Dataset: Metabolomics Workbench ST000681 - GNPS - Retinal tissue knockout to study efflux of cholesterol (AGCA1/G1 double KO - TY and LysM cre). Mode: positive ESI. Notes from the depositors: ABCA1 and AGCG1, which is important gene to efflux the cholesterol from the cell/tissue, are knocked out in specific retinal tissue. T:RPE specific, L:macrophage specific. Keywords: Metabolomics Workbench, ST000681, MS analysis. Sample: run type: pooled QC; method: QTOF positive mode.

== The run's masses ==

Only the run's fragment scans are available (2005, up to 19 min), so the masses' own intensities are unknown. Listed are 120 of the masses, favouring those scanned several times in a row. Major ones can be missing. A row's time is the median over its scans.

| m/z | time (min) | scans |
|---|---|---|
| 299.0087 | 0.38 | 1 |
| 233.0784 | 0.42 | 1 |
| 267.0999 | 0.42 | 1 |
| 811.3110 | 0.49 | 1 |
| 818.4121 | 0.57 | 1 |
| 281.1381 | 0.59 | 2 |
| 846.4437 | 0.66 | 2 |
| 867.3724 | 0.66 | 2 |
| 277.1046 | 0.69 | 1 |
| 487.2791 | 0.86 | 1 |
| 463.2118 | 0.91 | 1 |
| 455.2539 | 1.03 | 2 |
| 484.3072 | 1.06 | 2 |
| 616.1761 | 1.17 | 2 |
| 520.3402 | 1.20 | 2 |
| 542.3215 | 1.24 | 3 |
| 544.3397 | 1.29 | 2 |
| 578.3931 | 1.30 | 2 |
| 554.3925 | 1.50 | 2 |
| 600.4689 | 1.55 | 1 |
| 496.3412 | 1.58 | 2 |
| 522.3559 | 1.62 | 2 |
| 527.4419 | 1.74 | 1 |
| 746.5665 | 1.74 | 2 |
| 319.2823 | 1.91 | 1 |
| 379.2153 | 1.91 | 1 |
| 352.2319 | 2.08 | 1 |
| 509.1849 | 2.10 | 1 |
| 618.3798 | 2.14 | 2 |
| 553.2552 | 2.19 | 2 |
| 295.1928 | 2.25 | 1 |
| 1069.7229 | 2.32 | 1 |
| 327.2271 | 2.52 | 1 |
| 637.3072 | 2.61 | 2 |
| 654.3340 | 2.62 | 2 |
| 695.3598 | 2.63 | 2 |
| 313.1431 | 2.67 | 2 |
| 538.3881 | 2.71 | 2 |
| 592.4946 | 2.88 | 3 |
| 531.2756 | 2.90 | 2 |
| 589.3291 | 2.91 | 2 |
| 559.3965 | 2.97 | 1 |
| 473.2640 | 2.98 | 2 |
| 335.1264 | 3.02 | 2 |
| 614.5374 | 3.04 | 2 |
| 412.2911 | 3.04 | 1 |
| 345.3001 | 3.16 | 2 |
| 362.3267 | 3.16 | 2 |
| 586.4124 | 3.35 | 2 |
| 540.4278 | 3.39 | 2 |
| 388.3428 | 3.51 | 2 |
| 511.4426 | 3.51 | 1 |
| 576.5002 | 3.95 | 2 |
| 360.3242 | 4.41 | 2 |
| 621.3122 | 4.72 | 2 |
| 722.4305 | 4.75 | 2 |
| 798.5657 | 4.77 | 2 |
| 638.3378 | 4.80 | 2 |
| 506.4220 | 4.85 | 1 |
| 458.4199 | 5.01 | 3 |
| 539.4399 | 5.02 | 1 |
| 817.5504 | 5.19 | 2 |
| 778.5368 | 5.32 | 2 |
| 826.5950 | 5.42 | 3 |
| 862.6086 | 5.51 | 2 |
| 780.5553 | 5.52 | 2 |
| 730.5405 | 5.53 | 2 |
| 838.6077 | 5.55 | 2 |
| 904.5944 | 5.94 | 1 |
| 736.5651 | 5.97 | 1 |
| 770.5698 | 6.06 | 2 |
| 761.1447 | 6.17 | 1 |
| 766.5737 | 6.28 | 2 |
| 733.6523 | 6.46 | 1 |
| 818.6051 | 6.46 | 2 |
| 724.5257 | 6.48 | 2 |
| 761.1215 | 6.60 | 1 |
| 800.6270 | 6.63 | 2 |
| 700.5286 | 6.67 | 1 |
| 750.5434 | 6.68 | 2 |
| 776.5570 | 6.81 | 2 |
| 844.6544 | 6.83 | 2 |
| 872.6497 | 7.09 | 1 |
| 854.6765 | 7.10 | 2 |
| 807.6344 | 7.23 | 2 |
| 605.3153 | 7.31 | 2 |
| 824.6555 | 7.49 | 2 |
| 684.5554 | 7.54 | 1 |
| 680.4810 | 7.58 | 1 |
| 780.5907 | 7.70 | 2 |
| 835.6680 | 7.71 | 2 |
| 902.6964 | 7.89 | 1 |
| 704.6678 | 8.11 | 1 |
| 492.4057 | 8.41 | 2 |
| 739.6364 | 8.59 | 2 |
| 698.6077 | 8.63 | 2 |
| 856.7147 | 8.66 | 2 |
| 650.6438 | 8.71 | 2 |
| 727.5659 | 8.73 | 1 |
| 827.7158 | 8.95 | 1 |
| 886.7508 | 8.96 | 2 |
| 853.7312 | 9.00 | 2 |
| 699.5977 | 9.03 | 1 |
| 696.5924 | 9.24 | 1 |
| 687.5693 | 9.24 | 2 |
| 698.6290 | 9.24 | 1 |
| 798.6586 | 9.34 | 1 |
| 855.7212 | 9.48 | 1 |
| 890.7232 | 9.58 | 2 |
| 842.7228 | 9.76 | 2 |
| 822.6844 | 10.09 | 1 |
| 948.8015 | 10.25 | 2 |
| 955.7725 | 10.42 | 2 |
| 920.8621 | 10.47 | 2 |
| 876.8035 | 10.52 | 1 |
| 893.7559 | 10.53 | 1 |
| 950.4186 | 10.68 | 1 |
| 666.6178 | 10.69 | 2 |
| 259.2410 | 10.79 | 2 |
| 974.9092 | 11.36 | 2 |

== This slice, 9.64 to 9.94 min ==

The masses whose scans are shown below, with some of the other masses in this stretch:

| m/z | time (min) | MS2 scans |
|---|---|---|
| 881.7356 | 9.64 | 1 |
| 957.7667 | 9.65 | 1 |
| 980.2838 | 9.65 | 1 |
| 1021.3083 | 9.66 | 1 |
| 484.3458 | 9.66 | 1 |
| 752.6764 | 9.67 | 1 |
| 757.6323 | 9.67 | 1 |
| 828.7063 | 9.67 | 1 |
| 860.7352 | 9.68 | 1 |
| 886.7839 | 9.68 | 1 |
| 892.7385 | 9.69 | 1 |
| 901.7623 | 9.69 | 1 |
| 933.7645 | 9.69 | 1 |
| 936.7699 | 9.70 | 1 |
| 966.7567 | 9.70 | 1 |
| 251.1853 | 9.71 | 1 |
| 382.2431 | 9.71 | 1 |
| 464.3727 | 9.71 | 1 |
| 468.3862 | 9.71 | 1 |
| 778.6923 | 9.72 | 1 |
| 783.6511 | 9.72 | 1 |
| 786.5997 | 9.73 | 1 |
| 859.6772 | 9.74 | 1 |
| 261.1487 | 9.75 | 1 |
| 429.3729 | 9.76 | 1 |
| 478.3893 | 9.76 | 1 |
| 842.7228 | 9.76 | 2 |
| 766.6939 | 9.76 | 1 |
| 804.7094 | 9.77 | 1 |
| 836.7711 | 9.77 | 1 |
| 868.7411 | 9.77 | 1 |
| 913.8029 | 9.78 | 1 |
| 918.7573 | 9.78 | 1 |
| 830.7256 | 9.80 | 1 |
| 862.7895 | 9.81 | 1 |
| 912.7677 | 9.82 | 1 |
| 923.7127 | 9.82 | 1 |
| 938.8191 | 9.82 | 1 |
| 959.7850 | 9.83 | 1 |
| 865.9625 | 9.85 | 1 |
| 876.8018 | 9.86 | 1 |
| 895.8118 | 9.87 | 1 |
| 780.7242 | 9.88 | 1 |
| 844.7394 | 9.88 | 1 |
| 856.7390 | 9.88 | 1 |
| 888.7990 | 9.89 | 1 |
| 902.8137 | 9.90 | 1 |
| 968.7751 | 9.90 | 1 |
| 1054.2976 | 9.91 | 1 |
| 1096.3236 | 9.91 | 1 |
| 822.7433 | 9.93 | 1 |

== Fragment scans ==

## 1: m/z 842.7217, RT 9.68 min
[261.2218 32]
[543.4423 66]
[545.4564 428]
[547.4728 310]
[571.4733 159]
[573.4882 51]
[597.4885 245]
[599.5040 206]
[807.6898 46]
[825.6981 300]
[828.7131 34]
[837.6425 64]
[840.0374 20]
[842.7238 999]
Level 3: TG 50:5 | C53H92O6 | [M+NH4]+. Sum composition; the individual chains are not resolved.
Annotated peaks: 261.2218 C18H29O+; 543.4423 C35H59O4+; 545.4564 C35H61O4+; 547.4728 C35H63O4+; 571.4733 C37H63O4+; 573.4882 C37H65O4+; 597.4885 C39H65O4+; 599.5040 C39H67O4+; 807.6898 C53H91O5+; 825.6981 C53H93O6+; 842.7238 C53H96NO6+ (precursor)

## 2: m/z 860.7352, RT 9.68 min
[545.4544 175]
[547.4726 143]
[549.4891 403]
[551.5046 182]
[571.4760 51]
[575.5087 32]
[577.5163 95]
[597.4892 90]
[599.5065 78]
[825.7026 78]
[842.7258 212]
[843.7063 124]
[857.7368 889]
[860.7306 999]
Tentative composition C53H98NO7+.
Annotated peaks: 545.4544 C35H61O4+; 547.4726 C35H63O4+; 549.4891 C35H65O4+; 551.5046 C35H67O4+; 577.5163 C37H69O4+; 599.5065 C39H67O4+; 842.7258 C53H96NO6+; 843.7063 C53H95O7+; 860.7306 C53H98NO7+ (precursor)

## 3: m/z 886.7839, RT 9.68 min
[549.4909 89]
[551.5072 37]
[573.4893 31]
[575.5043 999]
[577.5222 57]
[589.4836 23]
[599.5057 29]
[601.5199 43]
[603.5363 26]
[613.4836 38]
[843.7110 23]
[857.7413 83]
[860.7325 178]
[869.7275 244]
Lipid: TG 53:4 (C56H100O6, [M+NH4]+).
Annotated peaks: 575.5043 C37H67O4+; 577.5222 C37H69O4+; 601.5199 C39H69O4+

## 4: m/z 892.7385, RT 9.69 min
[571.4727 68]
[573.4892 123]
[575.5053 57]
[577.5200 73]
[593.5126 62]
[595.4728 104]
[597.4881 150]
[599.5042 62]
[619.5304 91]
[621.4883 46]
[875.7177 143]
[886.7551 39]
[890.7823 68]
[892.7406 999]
Ion formula C57H98NO6+; adduct and structure open. Class: Glycerolipids.
Annotated peaks: 571.4727 C37H63O4+; 573.4892 C37H65O4+; 577.5200 C37H69O4+; 593.5126 C37H69O5+; 595.4728 C39H63O4+; 597.4881 C39H65O4+; 599.5042 C39H67O4+; 619.5304 C39H71O5+; 621.4883 C41H65O4+; 892.7406 C57H98NO6+ (precursor)

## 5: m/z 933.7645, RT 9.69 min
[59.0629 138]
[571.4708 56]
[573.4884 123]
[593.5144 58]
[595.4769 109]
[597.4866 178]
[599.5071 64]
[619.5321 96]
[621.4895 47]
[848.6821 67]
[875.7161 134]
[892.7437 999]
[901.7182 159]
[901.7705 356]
Tentative composition C59H101N2O6+. Another ion of the same compound would help confirm this.
Annotated peaks: 573.4884 C37H65O4+; 593.5144 C37H69O5+; 595.4769 C35H65NO6+•; 621.4895 C41H65O4+; 875.7161 C57H95O6+; 892.7437 C57H98NO6+; 901.7182 C58H95NO6+•

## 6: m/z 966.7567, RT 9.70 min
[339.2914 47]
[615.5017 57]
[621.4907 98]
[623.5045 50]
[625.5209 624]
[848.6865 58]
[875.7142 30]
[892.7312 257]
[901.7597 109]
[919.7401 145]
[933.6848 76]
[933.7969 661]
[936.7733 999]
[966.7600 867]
Tentative composition C63H100NO6+.

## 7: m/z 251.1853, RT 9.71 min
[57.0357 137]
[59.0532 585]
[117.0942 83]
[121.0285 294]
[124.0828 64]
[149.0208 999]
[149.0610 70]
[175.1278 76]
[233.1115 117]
Tentative composition C12H27O5+. The call may need more than this one scan. Much of the strong signal is not assigned to this ion.

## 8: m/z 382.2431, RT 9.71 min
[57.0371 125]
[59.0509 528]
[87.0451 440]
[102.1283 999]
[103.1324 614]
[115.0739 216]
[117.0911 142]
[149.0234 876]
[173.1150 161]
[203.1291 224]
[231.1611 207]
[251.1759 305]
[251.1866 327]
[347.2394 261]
Fragments with one fitting formula: 117.0911 C6H13O2+, 102.1283 C6H16N+. No formula scored well. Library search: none.

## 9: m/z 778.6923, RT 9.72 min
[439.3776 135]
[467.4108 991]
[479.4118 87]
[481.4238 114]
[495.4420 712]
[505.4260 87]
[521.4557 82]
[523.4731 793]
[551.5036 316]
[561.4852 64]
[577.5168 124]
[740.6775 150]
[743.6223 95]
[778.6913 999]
Level 3: TG 45:2 | C48H88O6 | [M+NH4]+.
Annotated peaks: 439.3776 C27H51O4+; 467.4108 C29H55O4+; 479.4118 C30H55O4+; 481.4238 C30H57O4+; 495.4420 C31H59O4+; 505.4260 C32H57O4+; 521.4557 C33H61O4+; 523.4731 C33H63O4+; 551.5036 C35H67O4+; 561.4852 C36H65O4+; 577.5168 C37H69O4+; 740.6775 C45H90NO6+; 778.6913 C48H92NO6+ (precursor)

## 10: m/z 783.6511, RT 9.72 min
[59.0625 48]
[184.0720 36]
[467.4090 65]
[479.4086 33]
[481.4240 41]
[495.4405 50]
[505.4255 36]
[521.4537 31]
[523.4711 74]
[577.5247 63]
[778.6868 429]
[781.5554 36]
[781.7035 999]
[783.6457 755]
Elutes with scan 9, and together they fit one molecule, C48H88O6, as [M+NH4]+ there and [M+Na]+ here. The ion is then C48H88NaO6+.

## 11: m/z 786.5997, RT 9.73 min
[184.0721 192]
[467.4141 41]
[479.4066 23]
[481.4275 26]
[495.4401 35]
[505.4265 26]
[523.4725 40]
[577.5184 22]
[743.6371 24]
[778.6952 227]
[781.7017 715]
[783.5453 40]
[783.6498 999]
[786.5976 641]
Tentative composition C44H85NO8P+. Much of the strong signal is not assigned to this ion.

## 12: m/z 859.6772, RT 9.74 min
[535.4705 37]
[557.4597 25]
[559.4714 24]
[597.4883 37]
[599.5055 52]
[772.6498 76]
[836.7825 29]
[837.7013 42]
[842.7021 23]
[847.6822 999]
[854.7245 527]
Tentative composition C54H92NaO6+.
Annotated peaks: 599.5055 C39H67O4+

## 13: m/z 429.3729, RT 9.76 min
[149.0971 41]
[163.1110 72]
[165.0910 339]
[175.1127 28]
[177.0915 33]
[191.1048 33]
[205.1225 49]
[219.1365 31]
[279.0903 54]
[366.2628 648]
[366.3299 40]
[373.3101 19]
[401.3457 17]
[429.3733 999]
Tentative composition C29H49O2+.

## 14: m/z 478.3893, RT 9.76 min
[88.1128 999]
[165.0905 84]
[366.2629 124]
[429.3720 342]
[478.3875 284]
Tentative composition C29H52NO4+. May be an in-source fragment.
Annotated peaks: 88.1128 C5H14N+; 165.0905 C10H13O2+; 366.2629 C21H36NO4+; 478.3875 C29H52NO4+ (precursor)

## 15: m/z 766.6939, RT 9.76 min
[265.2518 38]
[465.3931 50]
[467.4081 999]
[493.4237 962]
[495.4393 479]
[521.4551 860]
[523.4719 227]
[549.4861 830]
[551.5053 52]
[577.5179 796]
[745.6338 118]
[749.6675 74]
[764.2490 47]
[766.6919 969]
triacylglycerol; TG 44:1; C47H88O6; [M+NH4]+. Sum composition; the individual chains are not resolved.
Annotated peaks: 465.3931 C29H53O4+; 467.4081 C29H55O4+; 493.4237 C31H57O4+; 495.4393 C31H59O4+; 521.4551 C33H61O4+; 523.4719 C33H63O4+; 549.4861 C35H65O4+; 551.5053 C35H67O4+; 577.5179 C37H69O4+; 749.6675 C47H89O6+; 766.6919 C47H92NO6+ (precursor)

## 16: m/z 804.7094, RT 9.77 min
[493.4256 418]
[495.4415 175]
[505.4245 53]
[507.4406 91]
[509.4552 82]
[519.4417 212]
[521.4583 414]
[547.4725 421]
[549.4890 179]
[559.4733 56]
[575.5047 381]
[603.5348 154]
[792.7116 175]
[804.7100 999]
Ion formula C50H94NO6+; adduct and structure open. Class: Glycerolipids.
Annotated peaks: 493.4256 C31H57O4+; 495.4415 C31H59O4+; 505.4245 C32H57O4+; 507.4406 C32H59O4+; 509.4552 C32H61O4+; 519.4417 C33H59O4+; 521.4583 C33H61O4+; 547.4725 C35H63O4+; 549.4890 C35H65O4+; 559.4733 C36H63O4+; 575.5047 C37H67O4+; 603.5348 C39H71O4+; 804.7100 C50H94NO6+ (precursor)

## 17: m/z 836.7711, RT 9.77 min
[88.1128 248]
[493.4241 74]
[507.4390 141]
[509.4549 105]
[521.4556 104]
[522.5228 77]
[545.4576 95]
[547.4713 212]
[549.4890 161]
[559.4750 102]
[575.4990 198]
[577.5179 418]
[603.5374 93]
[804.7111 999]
Ion formula C52H102NO6+; adduct and structure open.

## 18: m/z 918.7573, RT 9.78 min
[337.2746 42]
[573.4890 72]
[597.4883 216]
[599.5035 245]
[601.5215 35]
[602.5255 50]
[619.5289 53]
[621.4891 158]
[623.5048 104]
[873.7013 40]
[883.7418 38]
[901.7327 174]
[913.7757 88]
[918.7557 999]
Lipid: TG 56:9 (C59H96O6, [M+NH4]+).
Annotated peaks: 337.2746 C21H37O3+; 573.4890 C37H65O4+; 597.4883 C39H65O4+; 599.5035 C39H67O4+; 619.5289 C39H71O5+; 621.4891 C41H65O4+; 623.5048 C41H67O4+; 873.7013 C57H93O6+; 883.7418 C59H97NO4+•; 901.7327 C59H97O6+; 918.7557 C59H100NO6+ (precursor)

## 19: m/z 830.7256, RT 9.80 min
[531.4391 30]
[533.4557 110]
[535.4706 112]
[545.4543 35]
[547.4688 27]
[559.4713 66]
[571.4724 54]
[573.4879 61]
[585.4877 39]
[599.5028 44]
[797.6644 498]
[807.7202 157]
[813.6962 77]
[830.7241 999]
Level 3: TG 49:4 | C52H92O6 | [M+NH4]+. Sum composition; the individual chains are not resolved.
Annotated peaks: 531.4391 C34H59O4+; 533.4557 C34H61O4+; 535.4706 C34H63O4+; 545.4543 C35H61O4+; 547.4688 C35H63O4+; 559.4713 C36H63O4+; 571.4724 C37H63O4+; 573.4879 C37H65O4+; 585.4877 C38H65O4+; 599.5028 C39H67O4+; 813.6962 C52H93O6+; 830.7241 C52H96NO6+ (precursor)

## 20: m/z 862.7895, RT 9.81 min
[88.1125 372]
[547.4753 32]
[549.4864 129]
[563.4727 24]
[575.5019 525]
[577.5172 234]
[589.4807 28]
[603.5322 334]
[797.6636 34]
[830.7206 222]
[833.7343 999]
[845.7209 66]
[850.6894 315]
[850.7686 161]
Tentative composition C54H104NO6+.

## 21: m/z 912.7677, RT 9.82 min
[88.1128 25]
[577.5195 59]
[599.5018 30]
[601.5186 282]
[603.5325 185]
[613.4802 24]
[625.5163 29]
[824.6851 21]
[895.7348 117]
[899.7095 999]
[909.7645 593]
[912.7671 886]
Tentative composition C57H102NO7+. Much of the strong signal is not assigned to this ion.

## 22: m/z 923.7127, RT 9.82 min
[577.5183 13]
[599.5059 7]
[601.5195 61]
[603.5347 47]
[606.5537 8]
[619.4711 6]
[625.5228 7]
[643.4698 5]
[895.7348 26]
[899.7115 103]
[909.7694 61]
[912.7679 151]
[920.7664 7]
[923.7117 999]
Appears at about the same time as scan 18, and the two masses fit one molecule, C59H96O6, as [M+NH4]+ there and [M+Na]+ here. So this ion is probably C59H96NaO6+.

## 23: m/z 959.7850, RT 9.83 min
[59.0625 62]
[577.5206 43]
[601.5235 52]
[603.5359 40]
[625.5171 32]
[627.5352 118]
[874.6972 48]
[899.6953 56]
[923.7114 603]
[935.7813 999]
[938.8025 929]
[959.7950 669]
Ion formula C61H103N2O6+; adduct and structure open. Another ion of the same compound would help confirm this.

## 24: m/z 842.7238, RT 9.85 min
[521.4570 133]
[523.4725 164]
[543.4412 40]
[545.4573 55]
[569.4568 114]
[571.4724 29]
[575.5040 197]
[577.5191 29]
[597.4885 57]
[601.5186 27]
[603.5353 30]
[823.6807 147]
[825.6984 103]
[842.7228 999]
Lipid: TG 50:5 (C53H92O6, [M+NH4]+). Sum composition; the individual chains are not resolved.
Annotated peaks: 521.4570 C33H61O4+; 523.4725 C33H63O4+; 543.4412 C35H59O4+; 545.4573 C35H61O4+; 569.4568 C37H61O4+; 571.4724 C37H63O4+; 575.5040 C37H67O4+; 577.5191 C37H69O4+; 597.4885 C39H65O4+; 601.5186 C39H69O4+; 603.5353 C39H71O4+; 825.6984 C53H93O6+; 842.7228 C53H96NO6+ (precursor)

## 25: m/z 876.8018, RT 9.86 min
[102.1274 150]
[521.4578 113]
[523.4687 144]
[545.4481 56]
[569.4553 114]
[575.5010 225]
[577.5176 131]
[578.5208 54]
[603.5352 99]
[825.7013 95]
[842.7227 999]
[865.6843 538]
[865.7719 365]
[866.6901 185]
Tentative composition C55H106NO6+.

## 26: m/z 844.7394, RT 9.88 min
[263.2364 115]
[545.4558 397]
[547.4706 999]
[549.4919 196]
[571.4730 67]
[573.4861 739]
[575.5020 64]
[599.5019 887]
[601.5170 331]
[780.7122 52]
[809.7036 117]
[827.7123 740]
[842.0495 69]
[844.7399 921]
triacylglycerol; TG 50:4; C53H94O6; [M+NH4]+. Sum composition; the individual chains are not resolved.
Annotated peaks: 263.2364 C18H31O+; 545.4558 C35H61O4+; 547.4706 C35H63O4+; 571.4730 C37H63O4+; 573.4861 C37H65O4+; 575.5020 C37H67O4+; 599.5019 C39H67O4+; 601.5170 C39H69O4+; 809.7036 C53H93O5+; 827.7123 C53H95O6+; 844.7399 C53H98NO6+ (precursor)

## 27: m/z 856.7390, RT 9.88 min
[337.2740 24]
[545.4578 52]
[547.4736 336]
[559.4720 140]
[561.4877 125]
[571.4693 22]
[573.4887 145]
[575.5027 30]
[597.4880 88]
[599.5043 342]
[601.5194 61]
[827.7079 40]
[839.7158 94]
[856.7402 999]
Lipid: TG 51:5 (C54H94O6, [M+NH4]+). Only the total of carbons and double bonds is known.
Annotated peaks: 337.2740 C21H37O3+; 545.4578 C35H61O4+; 547.4736 C35H63O4+; 559.4720 C36H63O4+; 561.4877 C36H65O4+; 571.4693 C37H63O4+; 573.4887 C37H65O4+; 575.5027 C37H67O4+; 597.4880 C39H65O4+; 599.5043 C39H67O4+; 601.5194 C39H69O4+; 827.7079 C53H95O6+; 839.7158 C54H95O6+; 856.7402 C54H98NO6+ (precursor)

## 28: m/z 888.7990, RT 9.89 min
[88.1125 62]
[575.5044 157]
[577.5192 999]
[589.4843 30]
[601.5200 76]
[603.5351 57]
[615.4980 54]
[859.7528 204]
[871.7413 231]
Ion C56H106NO6+, likely [M+NH4]+ of C56H102O6; structure open.
Annotated peaks: 575.5044 C37H67O4+; 577.5192 C37H69O4+; 601.5200 C39H69O4+; 603.5351 C39H71O4+

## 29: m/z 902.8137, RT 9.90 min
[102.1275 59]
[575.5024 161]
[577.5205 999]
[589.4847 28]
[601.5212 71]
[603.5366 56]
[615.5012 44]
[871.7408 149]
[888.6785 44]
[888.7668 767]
Tentative composition C57H108NO6+.
Annotated peaks: 575.5024 C37H67O4+; 577.5205 C37H69O4+; 601.5212 C39H69O4+; 603.5366 C39H71O4+

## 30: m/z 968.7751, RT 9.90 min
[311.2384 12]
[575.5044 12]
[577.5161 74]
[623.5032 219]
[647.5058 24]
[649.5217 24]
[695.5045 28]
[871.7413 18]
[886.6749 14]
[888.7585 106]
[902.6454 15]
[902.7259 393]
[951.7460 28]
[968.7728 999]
Ion formula C63H102NO6+; adduct and structure open.
Annotated peaks: 577.5161 C37H69O4+; 623.5032 C41H67O4+; 695.5045 C47H67O4+; 888.7585 C62H98NO2+; 902.7259 C58H96NO6+; 951.7460 C63H99O6+; 968.7728 C63H102NO6+ (precursor)

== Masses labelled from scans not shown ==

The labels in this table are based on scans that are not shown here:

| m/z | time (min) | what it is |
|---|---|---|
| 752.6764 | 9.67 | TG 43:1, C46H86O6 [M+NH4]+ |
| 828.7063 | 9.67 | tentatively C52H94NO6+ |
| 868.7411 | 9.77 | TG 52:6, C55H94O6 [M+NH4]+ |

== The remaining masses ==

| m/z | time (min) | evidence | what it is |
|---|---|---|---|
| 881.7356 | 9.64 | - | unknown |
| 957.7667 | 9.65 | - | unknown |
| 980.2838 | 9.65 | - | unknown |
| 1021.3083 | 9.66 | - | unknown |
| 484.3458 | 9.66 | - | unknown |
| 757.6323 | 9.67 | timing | probably [M+Na]+ of the molecule that gives 752.6764 (TG 43:1) |
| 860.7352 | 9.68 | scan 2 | tentatively C53H98NO7+ |
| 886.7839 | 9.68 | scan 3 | TG 53:4, C56H100O6 [M+NH4]+ |
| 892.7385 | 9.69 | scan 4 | C57H98NO6+ |
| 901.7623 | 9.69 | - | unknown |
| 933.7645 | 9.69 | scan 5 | tentatively C59H101N2O6+ |
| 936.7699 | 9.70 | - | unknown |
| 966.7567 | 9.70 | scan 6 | tentatively C63H100NO6+ |
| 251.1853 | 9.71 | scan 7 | tentatively C12H27O5+ (the spectrum may be mixed) |
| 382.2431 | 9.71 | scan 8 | unknown |
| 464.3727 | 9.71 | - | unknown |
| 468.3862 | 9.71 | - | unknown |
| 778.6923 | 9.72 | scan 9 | TG 45:2, C48H88O6 [M+NH4]+ |
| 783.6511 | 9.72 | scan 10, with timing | probably [M+Na]+ of the molecule that gives 778.6923 (TG 45:2) |
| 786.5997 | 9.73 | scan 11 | tentatively C44H85NO8P+ (the spectrum may be mixed) |
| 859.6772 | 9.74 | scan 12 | tentatively C54H92NaO6+ |
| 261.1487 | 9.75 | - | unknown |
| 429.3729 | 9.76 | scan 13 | tentatively C29H49O2+ |
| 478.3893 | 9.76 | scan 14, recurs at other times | tentatively C29H52NO4+ (perhaps background, or a peak's tail) |
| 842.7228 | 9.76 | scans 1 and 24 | TG 50:5, C53H92O6 [M+NH4]+ |
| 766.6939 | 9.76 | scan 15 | TG 44:1, C47H88O6 [M+NH4]+ |
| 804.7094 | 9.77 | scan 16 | C50H94NO6+ |
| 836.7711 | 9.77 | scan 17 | probably C52H102NO6+ |
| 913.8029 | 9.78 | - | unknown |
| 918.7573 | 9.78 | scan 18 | TG 56:9, C59H96O6 [M+NH4]+ |
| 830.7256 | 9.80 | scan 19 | TG 49:4, C52H92O6 [M+NH4]+ |
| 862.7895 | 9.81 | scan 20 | tentatively C54H104NO6+ |
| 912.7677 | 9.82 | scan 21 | tentatively C57H102NO7+ (the spectrum may be mixed) |
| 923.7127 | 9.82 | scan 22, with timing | probably [M+Na]+ of the molecule that gives 918.7573 (TG 56:9) |
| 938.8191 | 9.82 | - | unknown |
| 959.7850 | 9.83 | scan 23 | probably C61H103N2O6+ |
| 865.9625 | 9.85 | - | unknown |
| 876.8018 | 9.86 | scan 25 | tentatively C55H106NO6+ |
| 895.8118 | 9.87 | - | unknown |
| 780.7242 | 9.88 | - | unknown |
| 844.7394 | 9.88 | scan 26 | TG 50:4, C53H94O6 [M+NH4]+ |
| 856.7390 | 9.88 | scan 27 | TG 51:5, C54H94O6 [M+NH4]+ |
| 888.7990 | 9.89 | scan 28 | probably C56H102O6 [M+NH4]+ |
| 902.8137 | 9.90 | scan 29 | tentatively C57H108NO6+ |
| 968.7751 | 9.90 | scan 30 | C63H102NO6+ |
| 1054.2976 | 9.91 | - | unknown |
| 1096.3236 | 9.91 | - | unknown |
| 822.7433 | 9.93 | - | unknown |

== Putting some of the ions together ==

- At 9.67 min, 2 masses probably come from one molecule, TG 43:1 (C46H86O6): 752.6764 [M+NH4]+ and 757.6323 [M+Na]+.
- At 9.72 min, 2 masses probably come from one molecule, TG 45:2 (C48H88O6): 778.6923 [M+NH4]+ and 783.6511 [M+Na]+.
- At 9.78 min, 2 masses probably come from one molecule, TG 56:9 (C59H96O6): 918.7573 [M+NH4]+ and 923.7127 [M+Na]+.